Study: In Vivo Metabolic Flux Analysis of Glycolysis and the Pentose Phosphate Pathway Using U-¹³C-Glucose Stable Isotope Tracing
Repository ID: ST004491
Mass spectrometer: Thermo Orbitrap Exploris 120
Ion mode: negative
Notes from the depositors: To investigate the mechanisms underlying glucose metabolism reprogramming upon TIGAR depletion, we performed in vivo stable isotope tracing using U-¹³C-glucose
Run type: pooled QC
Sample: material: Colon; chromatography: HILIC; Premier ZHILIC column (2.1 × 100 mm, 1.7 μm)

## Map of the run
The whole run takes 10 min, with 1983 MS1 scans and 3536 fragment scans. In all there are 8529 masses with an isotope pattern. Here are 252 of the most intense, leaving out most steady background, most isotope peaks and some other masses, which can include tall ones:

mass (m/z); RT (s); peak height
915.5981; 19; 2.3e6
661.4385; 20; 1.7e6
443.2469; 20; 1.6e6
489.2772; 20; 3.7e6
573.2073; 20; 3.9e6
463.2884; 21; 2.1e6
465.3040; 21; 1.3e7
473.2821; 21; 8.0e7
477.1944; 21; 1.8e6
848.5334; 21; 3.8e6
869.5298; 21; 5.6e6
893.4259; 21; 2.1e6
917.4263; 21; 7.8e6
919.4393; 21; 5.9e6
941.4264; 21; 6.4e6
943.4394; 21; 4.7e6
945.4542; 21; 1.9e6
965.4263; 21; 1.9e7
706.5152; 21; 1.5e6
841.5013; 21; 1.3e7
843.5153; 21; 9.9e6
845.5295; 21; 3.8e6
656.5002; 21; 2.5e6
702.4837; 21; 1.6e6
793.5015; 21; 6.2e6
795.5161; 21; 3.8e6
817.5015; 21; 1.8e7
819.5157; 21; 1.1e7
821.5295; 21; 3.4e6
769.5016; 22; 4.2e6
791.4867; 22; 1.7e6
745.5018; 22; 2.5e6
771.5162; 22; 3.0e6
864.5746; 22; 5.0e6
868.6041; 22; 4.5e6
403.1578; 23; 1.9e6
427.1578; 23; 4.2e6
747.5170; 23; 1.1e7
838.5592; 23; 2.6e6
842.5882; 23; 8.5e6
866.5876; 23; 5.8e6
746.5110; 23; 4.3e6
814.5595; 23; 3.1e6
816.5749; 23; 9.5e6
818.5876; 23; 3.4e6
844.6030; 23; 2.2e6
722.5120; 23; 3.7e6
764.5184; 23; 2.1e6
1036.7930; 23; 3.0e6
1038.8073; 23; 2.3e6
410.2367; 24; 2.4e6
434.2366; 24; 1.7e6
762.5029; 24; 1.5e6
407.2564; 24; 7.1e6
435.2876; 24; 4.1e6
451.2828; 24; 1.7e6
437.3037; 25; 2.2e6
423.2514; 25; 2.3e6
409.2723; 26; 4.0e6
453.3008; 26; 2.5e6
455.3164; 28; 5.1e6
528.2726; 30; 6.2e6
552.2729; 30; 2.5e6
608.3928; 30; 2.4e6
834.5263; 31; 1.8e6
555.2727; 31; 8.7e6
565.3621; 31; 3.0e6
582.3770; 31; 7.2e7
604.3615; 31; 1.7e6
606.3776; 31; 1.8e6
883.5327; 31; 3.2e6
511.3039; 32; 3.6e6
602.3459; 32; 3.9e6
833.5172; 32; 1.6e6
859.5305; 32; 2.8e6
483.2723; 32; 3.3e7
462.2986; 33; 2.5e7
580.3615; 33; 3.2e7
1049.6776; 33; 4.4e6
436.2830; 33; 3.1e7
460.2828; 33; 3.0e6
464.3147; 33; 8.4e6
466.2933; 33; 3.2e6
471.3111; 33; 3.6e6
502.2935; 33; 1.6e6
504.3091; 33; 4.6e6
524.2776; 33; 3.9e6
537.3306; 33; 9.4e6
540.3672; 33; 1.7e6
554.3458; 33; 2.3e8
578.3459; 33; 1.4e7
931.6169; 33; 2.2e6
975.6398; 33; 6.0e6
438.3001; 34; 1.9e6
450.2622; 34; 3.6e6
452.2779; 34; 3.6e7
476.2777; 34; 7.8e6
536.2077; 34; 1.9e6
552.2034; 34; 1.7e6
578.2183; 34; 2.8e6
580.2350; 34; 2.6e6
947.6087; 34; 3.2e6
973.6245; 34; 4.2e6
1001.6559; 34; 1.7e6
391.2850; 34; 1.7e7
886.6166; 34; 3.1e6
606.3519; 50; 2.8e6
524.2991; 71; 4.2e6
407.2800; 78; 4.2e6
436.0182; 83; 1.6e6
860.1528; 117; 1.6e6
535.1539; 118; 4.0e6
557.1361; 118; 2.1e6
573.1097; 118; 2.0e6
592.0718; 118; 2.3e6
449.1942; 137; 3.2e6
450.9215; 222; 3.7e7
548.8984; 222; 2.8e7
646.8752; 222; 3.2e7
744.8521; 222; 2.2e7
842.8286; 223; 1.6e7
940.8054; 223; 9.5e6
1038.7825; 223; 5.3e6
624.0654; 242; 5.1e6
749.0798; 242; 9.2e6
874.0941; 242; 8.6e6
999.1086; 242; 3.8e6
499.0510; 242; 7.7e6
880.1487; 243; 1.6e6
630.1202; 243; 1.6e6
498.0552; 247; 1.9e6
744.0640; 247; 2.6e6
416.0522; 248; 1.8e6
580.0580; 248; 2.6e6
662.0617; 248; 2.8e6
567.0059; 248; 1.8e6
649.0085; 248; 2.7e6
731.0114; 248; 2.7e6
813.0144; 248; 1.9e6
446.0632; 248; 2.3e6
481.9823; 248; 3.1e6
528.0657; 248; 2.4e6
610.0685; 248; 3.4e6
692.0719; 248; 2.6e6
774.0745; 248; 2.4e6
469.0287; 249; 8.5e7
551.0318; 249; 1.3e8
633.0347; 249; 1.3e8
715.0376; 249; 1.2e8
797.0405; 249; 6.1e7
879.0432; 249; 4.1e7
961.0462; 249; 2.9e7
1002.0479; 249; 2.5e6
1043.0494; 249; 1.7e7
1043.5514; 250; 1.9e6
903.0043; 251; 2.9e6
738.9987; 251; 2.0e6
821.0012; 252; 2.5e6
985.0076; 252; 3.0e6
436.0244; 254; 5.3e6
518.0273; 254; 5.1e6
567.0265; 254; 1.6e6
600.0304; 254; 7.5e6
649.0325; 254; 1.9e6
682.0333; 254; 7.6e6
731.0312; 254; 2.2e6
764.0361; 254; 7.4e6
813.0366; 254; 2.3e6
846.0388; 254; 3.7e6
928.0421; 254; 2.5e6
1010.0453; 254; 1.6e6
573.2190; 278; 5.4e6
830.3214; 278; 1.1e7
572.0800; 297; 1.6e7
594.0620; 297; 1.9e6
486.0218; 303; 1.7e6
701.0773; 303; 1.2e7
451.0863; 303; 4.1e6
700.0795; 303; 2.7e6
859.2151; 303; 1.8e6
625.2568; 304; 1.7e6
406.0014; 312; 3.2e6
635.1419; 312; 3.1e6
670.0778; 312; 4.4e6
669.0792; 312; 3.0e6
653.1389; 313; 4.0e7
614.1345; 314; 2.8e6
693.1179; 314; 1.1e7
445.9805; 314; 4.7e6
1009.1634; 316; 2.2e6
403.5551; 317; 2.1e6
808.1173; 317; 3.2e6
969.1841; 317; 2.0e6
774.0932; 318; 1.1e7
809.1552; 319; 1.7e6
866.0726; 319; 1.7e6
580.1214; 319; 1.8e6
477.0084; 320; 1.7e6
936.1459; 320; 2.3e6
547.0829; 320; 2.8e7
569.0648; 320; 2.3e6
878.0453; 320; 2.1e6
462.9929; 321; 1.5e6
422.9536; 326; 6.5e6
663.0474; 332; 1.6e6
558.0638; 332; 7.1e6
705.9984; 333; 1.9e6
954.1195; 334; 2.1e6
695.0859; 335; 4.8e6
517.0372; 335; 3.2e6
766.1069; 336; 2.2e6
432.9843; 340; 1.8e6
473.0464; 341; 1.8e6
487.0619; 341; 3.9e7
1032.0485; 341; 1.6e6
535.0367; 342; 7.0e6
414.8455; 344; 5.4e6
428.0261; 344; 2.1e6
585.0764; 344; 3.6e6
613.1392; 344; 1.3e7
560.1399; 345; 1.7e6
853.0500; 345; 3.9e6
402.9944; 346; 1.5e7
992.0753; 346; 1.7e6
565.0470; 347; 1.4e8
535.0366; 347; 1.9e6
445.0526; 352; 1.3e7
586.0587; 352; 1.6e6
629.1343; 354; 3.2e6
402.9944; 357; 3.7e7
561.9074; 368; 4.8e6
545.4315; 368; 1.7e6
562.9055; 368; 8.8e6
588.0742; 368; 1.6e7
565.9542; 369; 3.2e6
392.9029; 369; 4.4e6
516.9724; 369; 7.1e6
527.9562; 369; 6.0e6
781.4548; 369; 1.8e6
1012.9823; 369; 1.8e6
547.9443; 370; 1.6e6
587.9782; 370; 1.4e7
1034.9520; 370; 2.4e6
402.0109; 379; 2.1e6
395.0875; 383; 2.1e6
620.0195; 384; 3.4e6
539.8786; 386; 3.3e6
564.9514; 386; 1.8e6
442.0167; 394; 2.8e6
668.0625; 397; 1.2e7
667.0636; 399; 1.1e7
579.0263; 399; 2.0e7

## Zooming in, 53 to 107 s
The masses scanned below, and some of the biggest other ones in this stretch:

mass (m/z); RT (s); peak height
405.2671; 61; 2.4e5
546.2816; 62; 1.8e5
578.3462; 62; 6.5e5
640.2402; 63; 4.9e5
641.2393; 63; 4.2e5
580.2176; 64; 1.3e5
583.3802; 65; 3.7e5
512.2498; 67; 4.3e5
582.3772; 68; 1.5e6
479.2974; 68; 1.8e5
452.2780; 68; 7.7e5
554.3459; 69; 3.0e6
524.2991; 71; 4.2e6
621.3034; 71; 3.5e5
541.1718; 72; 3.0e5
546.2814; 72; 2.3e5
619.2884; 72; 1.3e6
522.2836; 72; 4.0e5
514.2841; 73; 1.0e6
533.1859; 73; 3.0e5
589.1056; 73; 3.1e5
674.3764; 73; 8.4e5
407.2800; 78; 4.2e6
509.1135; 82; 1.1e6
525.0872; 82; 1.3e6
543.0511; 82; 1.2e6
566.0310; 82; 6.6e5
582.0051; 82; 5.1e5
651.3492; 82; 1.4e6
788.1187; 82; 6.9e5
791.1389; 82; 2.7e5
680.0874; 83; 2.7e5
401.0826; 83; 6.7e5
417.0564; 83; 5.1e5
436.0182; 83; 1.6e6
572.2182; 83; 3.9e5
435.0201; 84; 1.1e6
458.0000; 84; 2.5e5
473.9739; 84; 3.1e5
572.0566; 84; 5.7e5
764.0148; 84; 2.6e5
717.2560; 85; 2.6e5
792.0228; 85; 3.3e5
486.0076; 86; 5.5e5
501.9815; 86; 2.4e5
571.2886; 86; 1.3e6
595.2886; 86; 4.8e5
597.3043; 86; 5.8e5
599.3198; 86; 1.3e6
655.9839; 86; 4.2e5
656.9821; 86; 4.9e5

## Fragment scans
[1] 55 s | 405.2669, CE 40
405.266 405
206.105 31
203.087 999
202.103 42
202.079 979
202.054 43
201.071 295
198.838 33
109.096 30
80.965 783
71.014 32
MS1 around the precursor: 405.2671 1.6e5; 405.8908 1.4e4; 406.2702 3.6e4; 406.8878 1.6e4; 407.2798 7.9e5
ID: Candidate ion formulas, none certain: C21H41O5S- 0.11.

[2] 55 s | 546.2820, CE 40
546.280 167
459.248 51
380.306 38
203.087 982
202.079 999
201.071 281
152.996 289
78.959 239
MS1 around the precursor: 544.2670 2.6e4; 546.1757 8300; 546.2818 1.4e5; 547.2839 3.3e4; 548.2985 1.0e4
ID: Ion formula probably C24H46NNaO9P-. Class: Glycerophospholipids. This ion alone may not settle the call.
Peaks: 78.959 = O3P-; 546.280 = C24H46NNaO9P- (precursor)

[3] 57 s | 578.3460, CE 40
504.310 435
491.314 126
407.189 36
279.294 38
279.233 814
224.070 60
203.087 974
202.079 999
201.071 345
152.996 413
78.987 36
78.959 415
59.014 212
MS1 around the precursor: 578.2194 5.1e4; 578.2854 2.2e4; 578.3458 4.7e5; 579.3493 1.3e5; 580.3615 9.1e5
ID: Ion formula probably C28H53NO9P-. Class: Glycerophospholipids.
Peaks: 59.014 = C2H3O2-; 78.959 = O3P-; 152.996 = C3H6O5P-; 224.070 = C7H15NO5P-; 279.233 = C18H31O2-; 491.314 = C25H48O7P-; 504.310 = C25H47NO7P-

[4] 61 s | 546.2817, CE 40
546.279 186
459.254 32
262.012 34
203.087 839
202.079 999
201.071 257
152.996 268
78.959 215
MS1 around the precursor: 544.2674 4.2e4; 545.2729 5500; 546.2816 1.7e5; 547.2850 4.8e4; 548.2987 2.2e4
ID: Ion formula probably C24H46NNaO9P-. This ion alone may not settle the call.
Peaks: 78.959 = O3P-; 546.279 = C24H46NNaO9P- (precursor)

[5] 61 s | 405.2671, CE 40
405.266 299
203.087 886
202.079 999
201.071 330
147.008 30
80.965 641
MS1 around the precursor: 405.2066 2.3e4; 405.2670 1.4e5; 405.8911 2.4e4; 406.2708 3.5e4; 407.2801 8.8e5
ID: Candidate ion formulas, none certain: C21H41O5S- 0.61.

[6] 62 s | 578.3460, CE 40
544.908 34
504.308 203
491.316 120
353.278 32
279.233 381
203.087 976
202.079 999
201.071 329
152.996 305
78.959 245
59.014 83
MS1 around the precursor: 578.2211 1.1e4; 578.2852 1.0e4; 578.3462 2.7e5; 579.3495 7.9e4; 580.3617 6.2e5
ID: Ion formula probably C28H53NO9P-. Class: Glycerophospholipids.
Peaks: 59.014 = C2H3O2-; 78.959 = O3P-; 152.996 = C3H6O5P-; 279.233 = C18H31O2-; 504.308 = C25H47NO7P-

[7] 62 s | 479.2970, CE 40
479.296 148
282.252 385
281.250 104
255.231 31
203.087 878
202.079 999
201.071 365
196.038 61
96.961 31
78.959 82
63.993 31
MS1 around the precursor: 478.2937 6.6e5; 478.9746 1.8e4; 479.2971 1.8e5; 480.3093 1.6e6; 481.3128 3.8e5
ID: Probably LPE 18:1, C23H46NO7P, as [M-H]-. What was isolated is the M+1 isotope of that ion.

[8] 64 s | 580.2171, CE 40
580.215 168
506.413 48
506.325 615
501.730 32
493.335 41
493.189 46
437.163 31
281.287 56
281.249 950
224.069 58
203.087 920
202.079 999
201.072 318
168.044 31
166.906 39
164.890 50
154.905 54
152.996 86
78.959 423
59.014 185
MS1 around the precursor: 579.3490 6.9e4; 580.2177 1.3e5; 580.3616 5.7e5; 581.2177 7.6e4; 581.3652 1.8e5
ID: Fragments with one fitting formula: 59.014 C2H3O2-. Candidate ion formulas, none certain: C26H43ClNO7S2- 0.09. The spectrum may be mixed.

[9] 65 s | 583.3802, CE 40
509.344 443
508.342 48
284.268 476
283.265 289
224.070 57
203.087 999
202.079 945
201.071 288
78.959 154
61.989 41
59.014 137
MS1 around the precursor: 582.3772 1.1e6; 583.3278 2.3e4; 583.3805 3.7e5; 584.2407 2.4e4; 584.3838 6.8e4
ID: Probably LPC 18:0, C26H54NO7P, as [M+CH3COO]-. What was isolated is the M+1 isotope of that ion.

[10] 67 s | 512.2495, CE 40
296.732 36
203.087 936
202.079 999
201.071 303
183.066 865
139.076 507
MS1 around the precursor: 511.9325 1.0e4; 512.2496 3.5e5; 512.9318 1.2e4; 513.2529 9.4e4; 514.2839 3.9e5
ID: Candidate ion formulas, none certain: C25H38NO10- 0.89. Top candidate: [M-H]- of C25H39NO10. Under C25H38NO10-: peaks explained: 183.066 C9H11O4-, 139.076 C8H11O2-.

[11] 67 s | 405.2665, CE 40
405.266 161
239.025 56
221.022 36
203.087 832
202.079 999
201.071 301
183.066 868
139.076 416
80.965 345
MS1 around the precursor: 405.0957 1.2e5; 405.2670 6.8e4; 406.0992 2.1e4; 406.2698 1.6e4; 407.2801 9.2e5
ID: Fragments with one fitting formula: 139.076 C8H11O2-. Candidate ion formulas, none certain: C21H41O5S- 0.09. The spectrum may be mixed.

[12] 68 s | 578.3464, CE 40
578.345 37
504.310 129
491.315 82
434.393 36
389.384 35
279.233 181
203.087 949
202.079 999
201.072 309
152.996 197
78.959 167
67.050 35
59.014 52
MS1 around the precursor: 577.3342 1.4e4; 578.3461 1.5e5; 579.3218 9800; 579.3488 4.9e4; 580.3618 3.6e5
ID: Ion formula probably C28H53NO9P-. Class: Glycerophospholipids.
Peaks: 59.014 = C2H3O2-; 78.959 = O3P-; 152.996 = C3H6O5P-; 279.233 = C18H31O2-; 491.315 = C25H48O7P-; 504.310 = C25H47NO7P-; 578.345 = C28H53NO9P- (precursor)

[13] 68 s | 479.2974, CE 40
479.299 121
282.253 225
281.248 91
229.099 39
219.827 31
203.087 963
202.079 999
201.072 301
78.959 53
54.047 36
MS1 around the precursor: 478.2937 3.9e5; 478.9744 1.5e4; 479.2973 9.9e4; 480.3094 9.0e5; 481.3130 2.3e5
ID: Probably LPE 18:1, C23H46NO7P, as [M-H]-. What was isolated is the M+1 isotope of that ion.

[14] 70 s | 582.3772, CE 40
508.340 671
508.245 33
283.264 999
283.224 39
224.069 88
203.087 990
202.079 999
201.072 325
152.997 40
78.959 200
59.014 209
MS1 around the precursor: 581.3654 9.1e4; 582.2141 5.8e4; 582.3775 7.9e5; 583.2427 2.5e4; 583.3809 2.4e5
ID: Probably LPC 18:0, C26H54NO7P, as [M+CH3COO]-.
Peaks: 59.014 = C2H3O2-; 78.959 = O3P-; 224.069 = C7H15NO5P-; 283.264 = C18H35O2-; 508.340 = C25H51NO7P-

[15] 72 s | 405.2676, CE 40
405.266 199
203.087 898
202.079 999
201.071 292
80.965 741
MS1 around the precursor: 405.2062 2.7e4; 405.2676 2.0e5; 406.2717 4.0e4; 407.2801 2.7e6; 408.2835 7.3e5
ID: Formula only (level 4): C21H42O5S, [M-H]-.
Peaks: 80.965 = HO3S-; 405.266 = C21H41O5S- (precursor)

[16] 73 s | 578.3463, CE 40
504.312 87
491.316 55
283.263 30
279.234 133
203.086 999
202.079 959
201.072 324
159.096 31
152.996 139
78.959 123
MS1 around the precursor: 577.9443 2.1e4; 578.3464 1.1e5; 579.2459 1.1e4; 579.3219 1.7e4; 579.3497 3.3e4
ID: Ion formula probably C28H53NO9P-. Class: Glycerophospholipids.
Peaks: 78.959 = O3P-; 152.996 = C3H6O5P-; 279.234 = C18H31O2-

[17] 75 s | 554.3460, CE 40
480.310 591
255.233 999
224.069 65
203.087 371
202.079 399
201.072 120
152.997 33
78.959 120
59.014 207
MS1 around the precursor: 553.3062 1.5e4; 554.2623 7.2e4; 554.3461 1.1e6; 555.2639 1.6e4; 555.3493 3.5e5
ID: Ion formula C26H53NO9P-; adduct and structure open. Class: Glycerophospholipids.
Peaks: 59.014 = C2H3O2-; 78.959 = O3P-; 224.069 = C7H15NO5P-; 255.233 = C16H31O2-; 480.310 = C23H47NO7P-

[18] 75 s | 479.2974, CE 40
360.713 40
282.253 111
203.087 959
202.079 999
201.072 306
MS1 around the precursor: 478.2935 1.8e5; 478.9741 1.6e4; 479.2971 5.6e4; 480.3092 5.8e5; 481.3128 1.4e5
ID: Ion formula probably C23H45NO7P-. What was isolated is the M+1 isotope of that ion.

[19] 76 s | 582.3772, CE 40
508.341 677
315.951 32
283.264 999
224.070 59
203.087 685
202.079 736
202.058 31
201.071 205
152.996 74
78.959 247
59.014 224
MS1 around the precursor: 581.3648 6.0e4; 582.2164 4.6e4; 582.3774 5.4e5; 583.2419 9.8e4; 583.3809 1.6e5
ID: Probably LPC 18:0, C26H54NO7P, as [M+CH3COO]-.
Peaks: 59.014 = C2H3O2-; 78.959 = O3P-; 152.996 = C3H6O5P-; 224.070 = C7H15NO5P-; 283.264 = C18H35O2-; 508.341 = C25H51NO7P-

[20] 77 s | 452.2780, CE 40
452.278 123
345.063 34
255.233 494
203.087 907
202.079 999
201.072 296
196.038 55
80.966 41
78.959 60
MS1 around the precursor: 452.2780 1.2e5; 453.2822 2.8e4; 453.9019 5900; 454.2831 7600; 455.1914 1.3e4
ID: Level 3: LPE 16:0 | C21H44NO7P | [M-H]-. Branching and the place of the chain on the backbone are not determined.
Peaks: 78.959 = O3P-; 196.038 = C5H11NO5P-; 255.233 = C16H31O2-; 452.278 = C21H43NO7P- (precursor)

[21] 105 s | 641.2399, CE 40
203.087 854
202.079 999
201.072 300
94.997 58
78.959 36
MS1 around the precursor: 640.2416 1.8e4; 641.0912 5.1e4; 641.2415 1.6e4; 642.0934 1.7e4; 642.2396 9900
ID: Candidate ion formulas, none certain: C33H36F3N4O4S- 0.17. The spectrum may be mixed.

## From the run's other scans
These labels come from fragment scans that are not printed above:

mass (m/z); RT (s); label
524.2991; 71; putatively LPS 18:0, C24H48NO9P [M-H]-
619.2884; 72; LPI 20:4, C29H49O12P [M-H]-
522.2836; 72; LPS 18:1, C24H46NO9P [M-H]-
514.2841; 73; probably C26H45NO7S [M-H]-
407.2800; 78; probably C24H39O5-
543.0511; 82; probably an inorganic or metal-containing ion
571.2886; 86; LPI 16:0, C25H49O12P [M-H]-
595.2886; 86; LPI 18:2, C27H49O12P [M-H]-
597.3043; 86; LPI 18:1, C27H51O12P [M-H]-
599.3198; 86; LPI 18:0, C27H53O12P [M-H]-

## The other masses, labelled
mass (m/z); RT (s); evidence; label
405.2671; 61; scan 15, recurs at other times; probably C21H42O5S [M-H]- (perhaps background, or a peak's tail)
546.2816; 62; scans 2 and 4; tentatively C24H46NNaO9P-
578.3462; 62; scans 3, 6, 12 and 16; tentatively C28H53NO9P-
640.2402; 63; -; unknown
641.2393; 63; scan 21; unknown
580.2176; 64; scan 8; unknown
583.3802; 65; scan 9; perhaps an isotope peak of C28H57NO9P-
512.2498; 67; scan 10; unknown
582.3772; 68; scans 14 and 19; likely LPC 18:0, C26H54NO7P [M+CH3COO]-
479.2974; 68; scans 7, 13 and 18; perhaps an isotope peak of C23H45NO7P-
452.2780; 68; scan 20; LPE 16:0, C21H44NO7P [M-H]-
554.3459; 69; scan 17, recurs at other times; C26H53NO9P- (perhaps background, or a peak's tail)
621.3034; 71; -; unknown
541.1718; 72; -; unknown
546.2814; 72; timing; probably [M+Na-2H]- of the molecule that gives 524.2991 (putatively LPS 18:0)
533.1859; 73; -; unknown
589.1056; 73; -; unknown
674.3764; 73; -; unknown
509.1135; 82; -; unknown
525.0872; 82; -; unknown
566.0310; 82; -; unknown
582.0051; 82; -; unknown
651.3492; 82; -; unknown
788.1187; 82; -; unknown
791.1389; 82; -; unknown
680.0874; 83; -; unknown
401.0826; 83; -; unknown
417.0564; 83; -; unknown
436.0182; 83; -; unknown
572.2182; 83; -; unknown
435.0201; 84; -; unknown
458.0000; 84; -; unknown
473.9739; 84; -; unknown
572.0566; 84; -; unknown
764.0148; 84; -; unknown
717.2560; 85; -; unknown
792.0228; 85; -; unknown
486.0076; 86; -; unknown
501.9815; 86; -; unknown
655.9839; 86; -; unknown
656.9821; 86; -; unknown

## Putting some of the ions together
- At 71 s, 2 masses probably come from one molecule, putatively LPS 18:0 (C24H48NO9P): 524.2991 [M-H]- and 546.2814 [M+Na-2H]-.